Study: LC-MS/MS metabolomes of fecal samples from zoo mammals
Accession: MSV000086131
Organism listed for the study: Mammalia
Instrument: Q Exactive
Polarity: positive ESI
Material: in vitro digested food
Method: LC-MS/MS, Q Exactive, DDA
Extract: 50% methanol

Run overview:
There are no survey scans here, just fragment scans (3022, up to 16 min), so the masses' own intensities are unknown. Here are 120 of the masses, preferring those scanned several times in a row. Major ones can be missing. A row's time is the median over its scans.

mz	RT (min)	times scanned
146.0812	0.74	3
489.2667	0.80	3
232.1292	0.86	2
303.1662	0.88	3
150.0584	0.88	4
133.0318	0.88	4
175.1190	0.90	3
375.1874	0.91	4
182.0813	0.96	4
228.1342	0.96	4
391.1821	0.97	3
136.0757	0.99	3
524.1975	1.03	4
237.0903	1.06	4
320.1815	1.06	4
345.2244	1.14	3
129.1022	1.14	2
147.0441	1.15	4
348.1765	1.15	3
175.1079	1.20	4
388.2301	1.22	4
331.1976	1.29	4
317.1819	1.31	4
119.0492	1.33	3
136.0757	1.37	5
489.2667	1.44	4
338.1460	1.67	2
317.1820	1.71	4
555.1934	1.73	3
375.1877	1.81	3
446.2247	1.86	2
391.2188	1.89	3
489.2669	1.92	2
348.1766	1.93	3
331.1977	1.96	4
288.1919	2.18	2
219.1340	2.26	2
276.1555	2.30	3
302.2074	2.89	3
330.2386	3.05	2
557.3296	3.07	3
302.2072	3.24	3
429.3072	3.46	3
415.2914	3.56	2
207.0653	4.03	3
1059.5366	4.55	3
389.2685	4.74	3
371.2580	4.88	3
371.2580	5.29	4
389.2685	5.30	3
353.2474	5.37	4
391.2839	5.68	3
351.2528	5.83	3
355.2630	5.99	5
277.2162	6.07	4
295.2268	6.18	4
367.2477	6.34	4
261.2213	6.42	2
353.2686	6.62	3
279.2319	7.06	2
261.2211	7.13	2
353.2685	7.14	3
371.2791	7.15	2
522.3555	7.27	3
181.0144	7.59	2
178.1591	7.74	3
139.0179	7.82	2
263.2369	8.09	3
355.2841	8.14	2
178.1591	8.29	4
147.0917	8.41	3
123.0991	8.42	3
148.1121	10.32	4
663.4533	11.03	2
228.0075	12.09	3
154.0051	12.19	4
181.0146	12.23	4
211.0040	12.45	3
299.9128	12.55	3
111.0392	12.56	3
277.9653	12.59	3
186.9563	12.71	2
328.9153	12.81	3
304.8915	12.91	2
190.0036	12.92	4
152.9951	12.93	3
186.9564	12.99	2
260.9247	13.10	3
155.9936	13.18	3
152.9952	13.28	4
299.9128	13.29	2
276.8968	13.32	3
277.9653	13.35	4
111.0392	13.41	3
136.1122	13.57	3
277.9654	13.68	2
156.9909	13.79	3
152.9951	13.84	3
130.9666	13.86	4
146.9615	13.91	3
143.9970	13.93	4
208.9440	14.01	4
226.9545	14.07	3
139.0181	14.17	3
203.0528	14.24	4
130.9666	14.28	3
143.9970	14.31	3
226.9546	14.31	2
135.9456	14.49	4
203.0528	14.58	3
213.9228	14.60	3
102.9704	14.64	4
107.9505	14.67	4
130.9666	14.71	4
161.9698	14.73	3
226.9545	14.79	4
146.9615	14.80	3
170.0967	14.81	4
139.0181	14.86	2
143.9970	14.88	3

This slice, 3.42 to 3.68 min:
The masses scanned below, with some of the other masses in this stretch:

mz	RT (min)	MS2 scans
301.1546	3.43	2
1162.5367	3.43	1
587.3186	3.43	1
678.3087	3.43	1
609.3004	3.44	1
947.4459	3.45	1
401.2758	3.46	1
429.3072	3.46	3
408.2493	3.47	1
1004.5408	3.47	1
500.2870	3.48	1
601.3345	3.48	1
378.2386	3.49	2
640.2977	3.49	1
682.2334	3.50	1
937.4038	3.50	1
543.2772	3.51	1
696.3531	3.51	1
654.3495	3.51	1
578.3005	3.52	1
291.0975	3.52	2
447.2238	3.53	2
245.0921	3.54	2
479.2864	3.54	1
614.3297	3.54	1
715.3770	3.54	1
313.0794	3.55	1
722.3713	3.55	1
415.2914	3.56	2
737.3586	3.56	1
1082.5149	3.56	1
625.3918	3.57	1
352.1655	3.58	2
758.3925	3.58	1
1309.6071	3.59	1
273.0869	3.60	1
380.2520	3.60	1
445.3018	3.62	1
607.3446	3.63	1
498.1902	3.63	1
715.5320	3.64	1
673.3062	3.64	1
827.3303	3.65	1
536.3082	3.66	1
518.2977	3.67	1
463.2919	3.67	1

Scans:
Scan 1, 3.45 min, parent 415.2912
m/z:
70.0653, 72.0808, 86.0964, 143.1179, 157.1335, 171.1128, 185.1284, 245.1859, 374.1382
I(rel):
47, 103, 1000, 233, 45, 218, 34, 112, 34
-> Tentatively CC(C)CC(NC(=O)C(CC(C)C)NC(=O)C(NC(=O)C(C)N)C(C)C)C(=O)O or a related isomer (C20H38N4O5, [M+H]+). (p = 0.51). Likely class: Polypeptides.
Peak formulas, by exact mass:
  70.0653: C4H8N+
  72.0808: C4H10N+
  86.0964: C5H12N+
  143.1179: C7H15N2O+
  157.1335: C8H17N2O+
  171.1128: C8H15N2O2+
  245.1859: C12H25N2O3+

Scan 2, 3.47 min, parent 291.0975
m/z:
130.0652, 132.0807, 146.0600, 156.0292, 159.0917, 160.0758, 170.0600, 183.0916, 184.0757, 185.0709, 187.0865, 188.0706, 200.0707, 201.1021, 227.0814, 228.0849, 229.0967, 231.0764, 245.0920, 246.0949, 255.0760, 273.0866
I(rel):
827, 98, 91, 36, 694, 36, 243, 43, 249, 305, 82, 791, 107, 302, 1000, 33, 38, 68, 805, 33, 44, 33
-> Tentatively Malonyltryptophan, O=C(O)CC(=O)NC(Cc1c[nH]c2ccccc12)C(=O)O (C14H14N2O5, [M+H]+). (p = 0.68). Likely class: Carboxylic acids and derivatives.
Candidates for C14H14N2O5 [M+H]+, with the chance of each:
  Malonyltryptophan, O=C(O)CC(=O)NC(Cc1c[nH]c2ccccc12)C(=O)O 0.68
  other 0.32
Peak formulas, by exact mass:
  130.0652: C9H8N+
  132.0807: C9H10N+
  146.0600: C9H8NO+
  159.0917: C10H11N2+
  170.0600: C11H8NO+
  183.0916: C12H11N2+
  184.0757: C12H10NO+
  185.0709: C11H9N2O+
  187.0865: C11H11N2O+
  188.0706: C11H10NO2+
  200.0707: C12H10NO2+ loss of C2H5NO3
  201.1021: C12H13N2O+ loss of C2H2O4
  227.0814: C13H11N2O2+ loss of CH2O2 + H2O
  231.0764: C12H11N2O3+ loss of C2H4O2
  245.0920: C13H13N2O3+ loss of CH2O2
  255.0760: C14H11N2O3+ loss of 2 H2O

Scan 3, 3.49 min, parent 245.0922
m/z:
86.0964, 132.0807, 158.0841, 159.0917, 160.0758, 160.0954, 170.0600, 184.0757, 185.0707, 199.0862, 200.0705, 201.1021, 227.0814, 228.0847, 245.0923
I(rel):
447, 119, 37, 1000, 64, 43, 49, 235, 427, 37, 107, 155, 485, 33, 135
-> Ion formula C13H13N2O3+; adduct and structure open. (p = 1.00).
Peak formulas, by exact mass:
  132.0807: C9H10N+
  159.0917: C10H11N2+ loss of C3H2O3
  160.0758: C10H10NO+ loss of C3H3NO2
  170.0600: C11H8NO+ loss of C2H5NO2
  184.0757: C12H10NO+ loss of CH3NO2
  185.0707: C11H9N2O+ loss of C2H4O2
  200.0705: C12H10NO2+ loss of CH3NO
  201.1021: C12H13N2O+ loss of CO2
  227.0814: C13H11N2O2+ loss of H2O
  245.0923: C13H13N2O3+ precursor

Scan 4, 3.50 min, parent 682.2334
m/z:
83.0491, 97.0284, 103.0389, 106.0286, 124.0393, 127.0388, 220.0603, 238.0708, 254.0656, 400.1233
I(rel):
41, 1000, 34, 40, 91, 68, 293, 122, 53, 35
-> Ion C31H40NO16+, likely [M+H]+ of C31H39NO16; structure open. (p = 0.77).
Peak formulas, by exact mass:
  83.0491: C5H7O+
  97.0284: C5H5O2+
  106.0286: C6H4NO+
  124.0393: C6H6NO2+
  127.0388: C6H7O3+
  220.0603: C11H10NO4+
  238.0708: C11H12NO5+
  254.0656: C11H12NO6+

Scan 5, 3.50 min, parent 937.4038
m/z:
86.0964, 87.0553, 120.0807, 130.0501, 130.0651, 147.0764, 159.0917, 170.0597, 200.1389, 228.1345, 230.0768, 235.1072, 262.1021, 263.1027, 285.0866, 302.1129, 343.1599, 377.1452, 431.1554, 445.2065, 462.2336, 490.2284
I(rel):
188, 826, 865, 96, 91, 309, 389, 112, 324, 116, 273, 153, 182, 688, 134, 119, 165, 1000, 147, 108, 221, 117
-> Ion C43H57N10O14+, likely [M+H]+ of C43H56N10O14; structure open. (p = 0.96). Likely class: Polypeptides.
Peak formulas, by exact mass:
  86.0964: C5H12N+
  87.0553: C3H7N2O+
  120.0807: C8H10N+
  130.0501: C5H8NO3+
  130.0651: C9H8N+
  147.0764: C5H11N2O3+
  159.0917: C10H11N2+
  170.0597: C11H8NO+
  200.1389: C9H18N3O2+
  228.1345: C10H18N3O3+
  230.0768: C8H12N3O5+
  235.1072: C12H15N2O3+
  262.1021: C7H14N6O5+•
  263.1027: C13H15N2O4+
  285.0866: C15H13N2O4+
  302.1129: C15H16N3O4+
  343.1599: C13H27O10+

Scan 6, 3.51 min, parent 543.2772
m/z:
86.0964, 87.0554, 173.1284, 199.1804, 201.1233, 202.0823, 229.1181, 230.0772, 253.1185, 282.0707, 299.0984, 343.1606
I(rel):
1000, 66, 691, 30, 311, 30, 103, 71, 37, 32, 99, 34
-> Tentative formulas, best first: C23H39N6O9+ 0.10. By mass alone: 173.1284 C8H17N2O2+, 87.0554 C3H7N2O+, 86.0964 C5H12N+.

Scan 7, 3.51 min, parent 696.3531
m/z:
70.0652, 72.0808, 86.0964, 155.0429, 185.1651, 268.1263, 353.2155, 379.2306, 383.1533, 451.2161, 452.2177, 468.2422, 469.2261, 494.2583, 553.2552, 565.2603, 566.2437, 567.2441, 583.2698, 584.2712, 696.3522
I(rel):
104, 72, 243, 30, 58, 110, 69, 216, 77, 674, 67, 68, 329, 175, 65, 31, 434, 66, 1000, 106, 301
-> By mass alone: 86.0964 C5H12N+, 72.0808 C4H10N+, 70.0652 C4H8N+.

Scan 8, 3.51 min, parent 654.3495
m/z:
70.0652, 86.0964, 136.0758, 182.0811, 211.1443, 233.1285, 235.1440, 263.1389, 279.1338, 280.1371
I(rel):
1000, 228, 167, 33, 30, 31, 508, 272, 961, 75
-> By mass alone: 136.0758 C8H10NO+, 86.0964 C5H12N+, 70.0652 C4H8N+.

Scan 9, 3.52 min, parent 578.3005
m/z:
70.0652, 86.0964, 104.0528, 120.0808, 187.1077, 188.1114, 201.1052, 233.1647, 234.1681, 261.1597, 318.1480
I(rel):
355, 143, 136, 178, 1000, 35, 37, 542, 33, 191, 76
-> Best ion formula, uncertain: C28H44N5O6S+. (p = 0.78).
Candidates for C28H43N5O6S [M+H]+, with the chance of each:
  CC(C)CC(NC(=O)C(Cc1ccccc1)NC(=O)C(C)NCCS)C(=O)N1CCCC1C(=O)NC(C)C(=O)O 0.20
  other 0.80
Peak formulas, by exact mass:
  70.0652: C4H8N+
  86.0964: C5H12N+
  104.0528: C4H10NS+
  120.0808: C8H10N+
  187.1077: C8H15N2O3+
  233.1647: C14H21N2O+
  261.1597: C15H21N2O2+
  318.1480: C13H24N3O4S+

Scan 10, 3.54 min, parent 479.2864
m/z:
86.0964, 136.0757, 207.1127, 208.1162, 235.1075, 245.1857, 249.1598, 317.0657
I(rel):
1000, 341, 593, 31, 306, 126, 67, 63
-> Ion C24H39N4O6+, likely [M+H]+ of C24H38N4O6; structure open. (p = 0.94). Likely class: Polypeptides.
Peak formulas, by exact mass:
  86.0964: C5H12N+
  136.0757: C8H10NO+
  207.1127: C11H15N2O2+
  235.1075: C12H15N2O3+
  245.1857: C12H25N2O3+
  249.1598: C14H21N2O2+

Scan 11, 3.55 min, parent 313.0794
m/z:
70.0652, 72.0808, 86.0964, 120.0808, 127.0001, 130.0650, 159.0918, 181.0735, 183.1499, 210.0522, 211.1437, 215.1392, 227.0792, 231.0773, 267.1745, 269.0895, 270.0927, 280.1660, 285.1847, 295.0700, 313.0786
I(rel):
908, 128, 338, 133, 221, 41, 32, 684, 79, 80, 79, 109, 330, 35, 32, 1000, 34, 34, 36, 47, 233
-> Elutes with scan 2, and the two masses fit one molecule, C14H14N2O5, as [M+H]+ there and [M+Na]+ here. Tentatively Malonyltryptophan, O=C(O)CC(=O)NC(Cc1c[nH]c2ccccc12)C(=O)O (C14H14N2O5, [M+Na]+). (p = 0.63). Likely class: Carboxylic acids and derivatives. Another ion of the same compound would help confirm this.
Peak formulas, by exact mass:
  70.0652: C4H8N+
  72.0808: C4H10N+
  120.0808: C8H10N+
  127.0001: C3H4NaO4+
  130.0650: C9H8N+
  181.0735: C10H10N2Na+
  210.0522: C11H9NNaO2+
  227.0792: C11H12N2NaO2+ loss of C3H2O3
  269.0895: C13H14N2NaO3+ loss of CO2
  313.0786: C14H14N2NaO5+ precursor

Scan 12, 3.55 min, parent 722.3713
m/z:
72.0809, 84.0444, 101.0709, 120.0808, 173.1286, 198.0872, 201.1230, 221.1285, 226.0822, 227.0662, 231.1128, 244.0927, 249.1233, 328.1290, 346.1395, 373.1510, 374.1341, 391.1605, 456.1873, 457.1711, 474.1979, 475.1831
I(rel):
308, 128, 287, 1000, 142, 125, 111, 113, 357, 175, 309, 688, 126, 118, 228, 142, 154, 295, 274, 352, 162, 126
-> Best ion formula, uncertain: C33H52N7O11+. (p = 0.64).
Candidates for C33H51N7O11 [M+H]+, with the chance of each:
  CC(C)CC(NC(=O)C(NC(=O)C(Cc1ccccc1)NC(=O)C(NC(=O)C(CC(=O)O)NC(=O)C(N)CCC(N)=O)C(C)C)C(C)O)C(=O)O 0.13
  CCC(C)C(NC(=O)C(NC(=O)C(CC(N)=O)NC(=O)C(CCC(=O)O)NC(=O)C(N)Cc1ccccc1)C(C)O)C(=O)NC(C(=O)O)C(C)C 0.06
  CC(C)CC(NC(=O)C(N)Cc1ccccc1)C(=O)NC(CC(C)C)C(=O)NC(CC(=O)O)C(=O)NC(CO)C(=O)NC(CCC(N)=O)C(=O)O 0.05
  CC(C)CC(N)C(=O)NC(CCC(N)=O)C(=O)NC(CC(=O)O)C(=O)NC(C(=O)NC(Cc1ccccc1)C(=O)NC(C(=O)O)C(C)O)C(C)C 0.04
  other 0.72
Peak formulas, by exact mass:
  72.0809: C4H10N+
  84.0444: C4H6NO+
  101.0709: C4H9N2O+
  120.0808: C8H10N+
  173.1286: C8H17N2O2+
  198.0872: C8H12N3O3+
  201.1230: C9H17N2O3+
  221.1285: C12H17N2O2+
  226.0822: C9H12N3O4+
  227.0662: C9H11N2O5+
  231.1128: C13H15N2O2+
  244.0927: C9H14N3O5+
  249.1233: C13H17N2O3+
  328.1290: C17H18N3O4+
  346.1395: C17H20N3O5+
  373.1510: C18H21N4O5+
  374.1341: C18H20N3O6+
  475.1831: C22H27N4O8+

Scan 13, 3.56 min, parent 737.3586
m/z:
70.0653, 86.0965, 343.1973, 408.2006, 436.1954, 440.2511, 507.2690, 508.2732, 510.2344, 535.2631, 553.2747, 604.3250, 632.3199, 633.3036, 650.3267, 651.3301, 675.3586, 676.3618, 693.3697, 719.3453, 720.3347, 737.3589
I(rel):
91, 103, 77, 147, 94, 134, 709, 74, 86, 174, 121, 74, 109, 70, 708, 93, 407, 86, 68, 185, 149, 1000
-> Ion C34H50N8NaO9+, likely [M+Na]+ of C34H50N8O9; structure open. (p = 0.85). Likely class: Polypeptides. Another ion of the same compound would help confirm this.
Peak formulas, by exact mass:
  70.0653: C4H8N+
  86.0965: C5H12N+
  510.2344: C26H32N5O6+
  604.3250: C32H42N7O5+
  632.3199: C33H42N7O6+
  633.3036: C33H41N6O7+
  650.3267: C31H45N7NaO7+ loss of C3H5NO2
  675.3586: C33H48N8NaO6+ loss of CH2O3
  693.3697: C33H50N8NaO7+ loss of CO2
  720.3347: C34H47N7NaO9+ loss of NH3
  737.3589: C34H50N8NaO9+ precursor

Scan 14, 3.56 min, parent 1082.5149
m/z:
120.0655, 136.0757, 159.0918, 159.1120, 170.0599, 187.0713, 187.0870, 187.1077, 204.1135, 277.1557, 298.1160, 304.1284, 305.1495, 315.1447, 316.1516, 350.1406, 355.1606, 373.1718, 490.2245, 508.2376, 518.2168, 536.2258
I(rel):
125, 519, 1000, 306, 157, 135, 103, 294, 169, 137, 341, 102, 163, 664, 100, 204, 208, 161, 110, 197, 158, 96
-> By mass alone: 159.0918 C10H11N2+, 136.0757 C8H10NO+, 120.0655 C4H10NO3+.

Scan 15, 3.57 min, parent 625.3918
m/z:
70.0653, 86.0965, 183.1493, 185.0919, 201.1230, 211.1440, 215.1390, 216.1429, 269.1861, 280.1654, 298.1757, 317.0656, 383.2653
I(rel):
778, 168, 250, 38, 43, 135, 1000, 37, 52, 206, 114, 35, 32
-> Ion C30H53N6O8+, likely [M+H]+ of C30H52N6O8; structure open. (p = 0.97). Likely class: Polypeptides.
Peak formulas, by exact mass:
  70.0653: C4H8N+
  86.0965: C5H12N+
  183.1493: C10H19N2O+
  201.1230: C9H17N2O3+
  211.1440: C11H19N2O2+
  215.1390: C10H19N2O3+
  269.1861: C14H25N2O3+
  280.1654: C14H22N3O3+
  298.1757: C14H24N3O4+

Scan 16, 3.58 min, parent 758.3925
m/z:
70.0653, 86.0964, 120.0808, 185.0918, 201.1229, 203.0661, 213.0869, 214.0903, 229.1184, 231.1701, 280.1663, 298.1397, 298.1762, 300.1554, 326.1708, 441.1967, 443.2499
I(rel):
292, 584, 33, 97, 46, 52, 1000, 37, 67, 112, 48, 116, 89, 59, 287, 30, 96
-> Ion C33H56N7O13+, likely [M+H]+ of C33H55N7O13; structure open. (p = 0.77).
Peak formulas, by exact mass:
  70.0653: C4H8N+
  86.0964: C5H12N+
  185.0918: C8H13N2O3+
  201.1229: C9H17N2O3+
  203.0661: C7H11N2O5+
  213.0869: C9H13N2O4+
  229.1184: C10H17N2O4+
  231.1701: C11H23N2O3+
  280.1663: C14H22N3O3+
  298.1397: C13H20N3O5+
  298.1762: C14H24N3O4+
  300.1554: C13H22N3O5+
  326.1708: C15H24N3O5+

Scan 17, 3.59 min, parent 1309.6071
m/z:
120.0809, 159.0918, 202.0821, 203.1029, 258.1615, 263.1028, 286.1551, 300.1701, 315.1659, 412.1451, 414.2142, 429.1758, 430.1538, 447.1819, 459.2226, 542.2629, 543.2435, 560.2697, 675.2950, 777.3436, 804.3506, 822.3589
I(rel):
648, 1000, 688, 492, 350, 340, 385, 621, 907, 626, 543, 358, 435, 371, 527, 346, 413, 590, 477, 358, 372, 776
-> By mass alone: 159.0918 C10H11N2+, 120.0809 C8H10N+.

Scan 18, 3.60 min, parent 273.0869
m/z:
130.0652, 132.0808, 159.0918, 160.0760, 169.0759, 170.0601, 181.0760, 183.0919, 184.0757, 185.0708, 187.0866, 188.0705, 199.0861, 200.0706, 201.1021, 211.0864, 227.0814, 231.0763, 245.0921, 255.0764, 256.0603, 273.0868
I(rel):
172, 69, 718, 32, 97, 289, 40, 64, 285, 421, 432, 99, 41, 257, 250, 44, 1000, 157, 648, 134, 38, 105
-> Comes out with scan 2, and together they fit one molecule, C14H14N2O5, as [M+H]+ there and [M+H-H2O]+ here. The ion is then C14H13N2O4+.
Peak formulas, by exact mass:
  130.0652: C9H8N+
  132.0808: C9H10N+
  159.0918: C10H11N2+
  169.0759: C11H9N2+
  170.0601: C11H8NO+
  181.0760: C12H9N2+ loss of C2H4O4
  183.0919: C12H11N2+ loss of C2H2O4
  184.0757: C12H10NO+ loss of C2H3NO3
  185.0708: C11H9N2O+ loss of C3H4O3
  187.0866: C11H11N2O+ loss of C3H2O3
  188.0705: C11H10NO2+ loss of C3H3NO2
  199.0861: C12H11N2O+ loss of C2H2O3
  200.0706: C12H10NO2+ loss of C2H3NO2
  201.1021: C12H13N2O+ loss of C2O3
  211.0864: C13H11N2O+ loss of CH2O3
  227.0814: C13H11N2O2+ loss of CH2O2
  231.0763: C12H11N2O3+ loss of C2H2O
  245.0921: C13H13N2O3+ loss of CO
  255.0764: C14H11N2O3+ loss of H2O
  273.0868: C14H13N2O4+ precursor

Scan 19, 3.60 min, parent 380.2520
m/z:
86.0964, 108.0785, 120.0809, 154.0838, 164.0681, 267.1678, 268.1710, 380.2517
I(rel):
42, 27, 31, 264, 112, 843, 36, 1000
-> Ion C18H35N3NaO4+, likely [M+Na]+ of C18H35N3O4; structure open. (p = 0.99).
Candidates for C18H35N3O4 [M+Na]+, with the chance of each:
  Leu-Ile-Ile, CCC(C)C(NC(=O)C(NC(=O)C(N)CC(C)C)C(C)CC)C(=O)O 0.04
  Leu-Leu-Ile, CCC(C)C(NC(=O)C(CC(C)C)NC(=O)C(N)CC(C)C)C(=O)O 0.04
  Leu-leu-leu, CC(C)CC(N)C(=O)NC(CC(C)C)C(=O)NC(CC(C)C)C(=O)O 0.04
  Ile-Leu-Ile, CCC(C)C(N)C(=O)NC(CC(C)C)C(=O)NC(C(=O)O)C(C)CC 0.03
  other 0.85
Peak formulas, by exact mass:
  86.0964: C5H12N+
  154.0838: C6H13NNaO2+
  164.0681: C7H11NNaO2+
  267.1678: C12H24N2NaO3+
  380.2517: C18H35N3NaO4+ precursor

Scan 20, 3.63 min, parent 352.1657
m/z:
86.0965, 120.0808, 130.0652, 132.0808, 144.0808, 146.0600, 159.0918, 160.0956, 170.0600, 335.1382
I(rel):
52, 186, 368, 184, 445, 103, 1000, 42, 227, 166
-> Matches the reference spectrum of Trp-Phe. Formula C20H21N3O3, ion [M+H]+, structure NC(Cc1c[nH]c2ccccc12)C(=O)NC(Cc1ccccc1)C(=O)O. No standard was run, so an isomer is possible. (Carboxylic acids and derivatives).
Peak formulas, by exact mass:
  120.0808: C8H10N+ phenylalanine immonium
  130.0652: C9H8N+ indolylmethyl (quinolinium)
  132.0808: C9H10N+ from *Cc1c[nH]c2ccccc12
  144.0808: C10H10N+
  146.0600: C9H8NO+
  159.0918: C10H11N2+ tryptophan immonium
  170.0600: C11H8NO+
  335.1382: C20H19N2O3+ loss of NH3

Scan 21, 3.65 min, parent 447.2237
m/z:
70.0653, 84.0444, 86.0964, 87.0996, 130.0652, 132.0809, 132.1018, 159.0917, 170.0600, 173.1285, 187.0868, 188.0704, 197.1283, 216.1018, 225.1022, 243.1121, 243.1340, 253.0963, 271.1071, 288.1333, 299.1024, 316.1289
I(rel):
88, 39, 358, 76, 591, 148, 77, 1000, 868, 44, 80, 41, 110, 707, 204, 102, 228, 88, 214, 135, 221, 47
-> Ion C22H31N4O6+, likely [M+H]+ of C22H30N4O6; structure open. (p = 0.98).
Candidates for C22H30N4O6 [M+H]+, with the chance of each:
  CC(C)CC(NC(=O)C(CCC(=O)O)NC(=O)C(N)Cc1c[nH]c2ccccc12)C(=O)O 0.13
  CCC(C)C(NC(=O)C(CCC(=O)O)NC(=O)C(N)Cc1c[nH]c2ccccc12)C(=O)O 0.07
  other 0.80
Peak formulas, by exact mass:
  70.0653: C4H8N+
  86.0964: C5H12N+
  130.0652: C9H8N+
  132.0809: C9H10N+
  132.1018: C6H14NO2+
  159.0917: C10H11N2+
  170.0600: C11H8NO+
  173.1285: C8H17N2O2+
  187.0868: C11H11N2O+
  188.0704: C11H10NO2+
  197.1283: C10H17N2O2+
  216.1018: C13H14NO2+
  225.1022: C14H13N2O+
  243.1121: C14H15N2O2+
  243.1340: C11H19N2O4+
  253.0963: C15H13N2O2+
  271.1071: C15H15N2O3+
  288.1333: C15H18N3O3+
  299.1024: C16H15N2O4+
  316.1289: C16H18N3O4+

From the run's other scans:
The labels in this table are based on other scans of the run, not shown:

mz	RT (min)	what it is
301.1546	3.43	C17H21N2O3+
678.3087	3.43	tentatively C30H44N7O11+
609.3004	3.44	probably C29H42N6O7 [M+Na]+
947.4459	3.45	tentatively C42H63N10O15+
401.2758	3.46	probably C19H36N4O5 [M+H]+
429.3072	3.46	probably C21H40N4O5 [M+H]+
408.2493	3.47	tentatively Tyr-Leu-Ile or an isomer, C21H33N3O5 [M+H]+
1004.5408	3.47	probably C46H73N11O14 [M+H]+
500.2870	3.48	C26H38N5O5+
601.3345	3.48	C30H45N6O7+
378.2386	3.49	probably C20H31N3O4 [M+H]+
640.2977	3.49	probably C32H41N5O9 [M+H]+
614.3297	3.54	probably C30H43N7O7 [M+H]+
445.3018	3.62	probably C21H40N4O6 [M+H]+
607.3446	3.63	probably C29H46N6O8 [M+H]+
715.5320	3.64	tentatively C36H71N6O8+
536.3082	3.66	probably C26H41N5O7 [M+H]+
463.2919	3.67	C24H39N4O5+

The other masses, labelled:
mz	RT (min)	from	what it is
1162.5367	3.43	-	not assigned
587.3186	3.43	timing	probably [M+H]+ of the molecule that gives 609.3004 (C29H42N6O7)
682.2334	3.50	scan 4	probably C31H39NO16 [M+H]+
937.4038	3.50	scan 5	probably C43H56N10O14 [M+H]+
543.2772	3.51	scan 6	not assigned
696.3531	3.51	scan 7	not assigned
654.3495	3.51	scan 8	not assigned
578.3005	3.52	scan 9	tentatively C28H44N5O6S+
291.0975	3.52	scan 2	tentatively Malonyltryptophan, C14H14N2O5 [M+H]+
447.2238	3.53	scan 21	probably C22H30N4O6 [M+H]+
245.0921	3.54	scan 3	C13H13N2O3+
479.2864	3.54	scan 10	probably C24H38N4O6 [M+H]+
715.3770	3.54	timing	probably [M+H]+ of the molecule that gives 737.3586 (C34H50N8O9)
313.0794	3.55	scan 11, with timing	probably [M+Na]+ of the molecule that gives 291.0975 (tentatively Malonyltryptophan)
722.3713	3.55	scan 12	tentatively C33H52N7O11+
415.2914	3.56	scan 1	tentatively CC(C)CC(NC(=O)C(CC(C)C)NC(=O)C(NC(=O)C(C)N)C(C)C)C(=O)O or an isomer, C20H38N4O5 [M+H]+
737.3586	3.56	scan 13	probably C34H50N8O9 [M+Na]+
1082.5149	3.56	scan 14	not assigned
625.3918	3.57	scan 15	probably C30H52N6O8 [M+H]+
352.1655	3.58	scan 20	putatively Trp-Phe, C20H21N3O3 [M+H]+
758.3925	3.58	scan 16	probably C33H55N7O13 [M+H]+
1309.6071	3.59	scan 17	not assigned
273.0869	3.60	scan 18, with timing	probably [M+H-H2O]+ of the molecule that gives 291.0975 (tentatively Malonyltryptophan)
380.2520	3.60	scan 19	probably C18H35N3O4 [M+Na]+
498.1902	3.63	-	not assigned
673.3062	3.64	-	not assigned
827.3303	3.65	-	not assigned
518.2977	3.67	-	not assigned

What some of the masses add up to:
- At 3.44 min, 2 masses probably come from one molecule, C29H42N6O7: 609.3004 [M+Na]+ and 587.3186 [M+H]+.
- At 3.52 min, 3 masses probably come from one molecule, tentatively Malonyltryptophan (C14H14N2O5): 291.0975 [M+H]+, 313.0794 [M+Na]+ and 273.0869 [M+H-H2O]+.
- At 3.56 min, 2 masses probably come from one molecule, C34H50N8O9: 737.3586 [M+Na]+ and 715.3770 [M+H]+.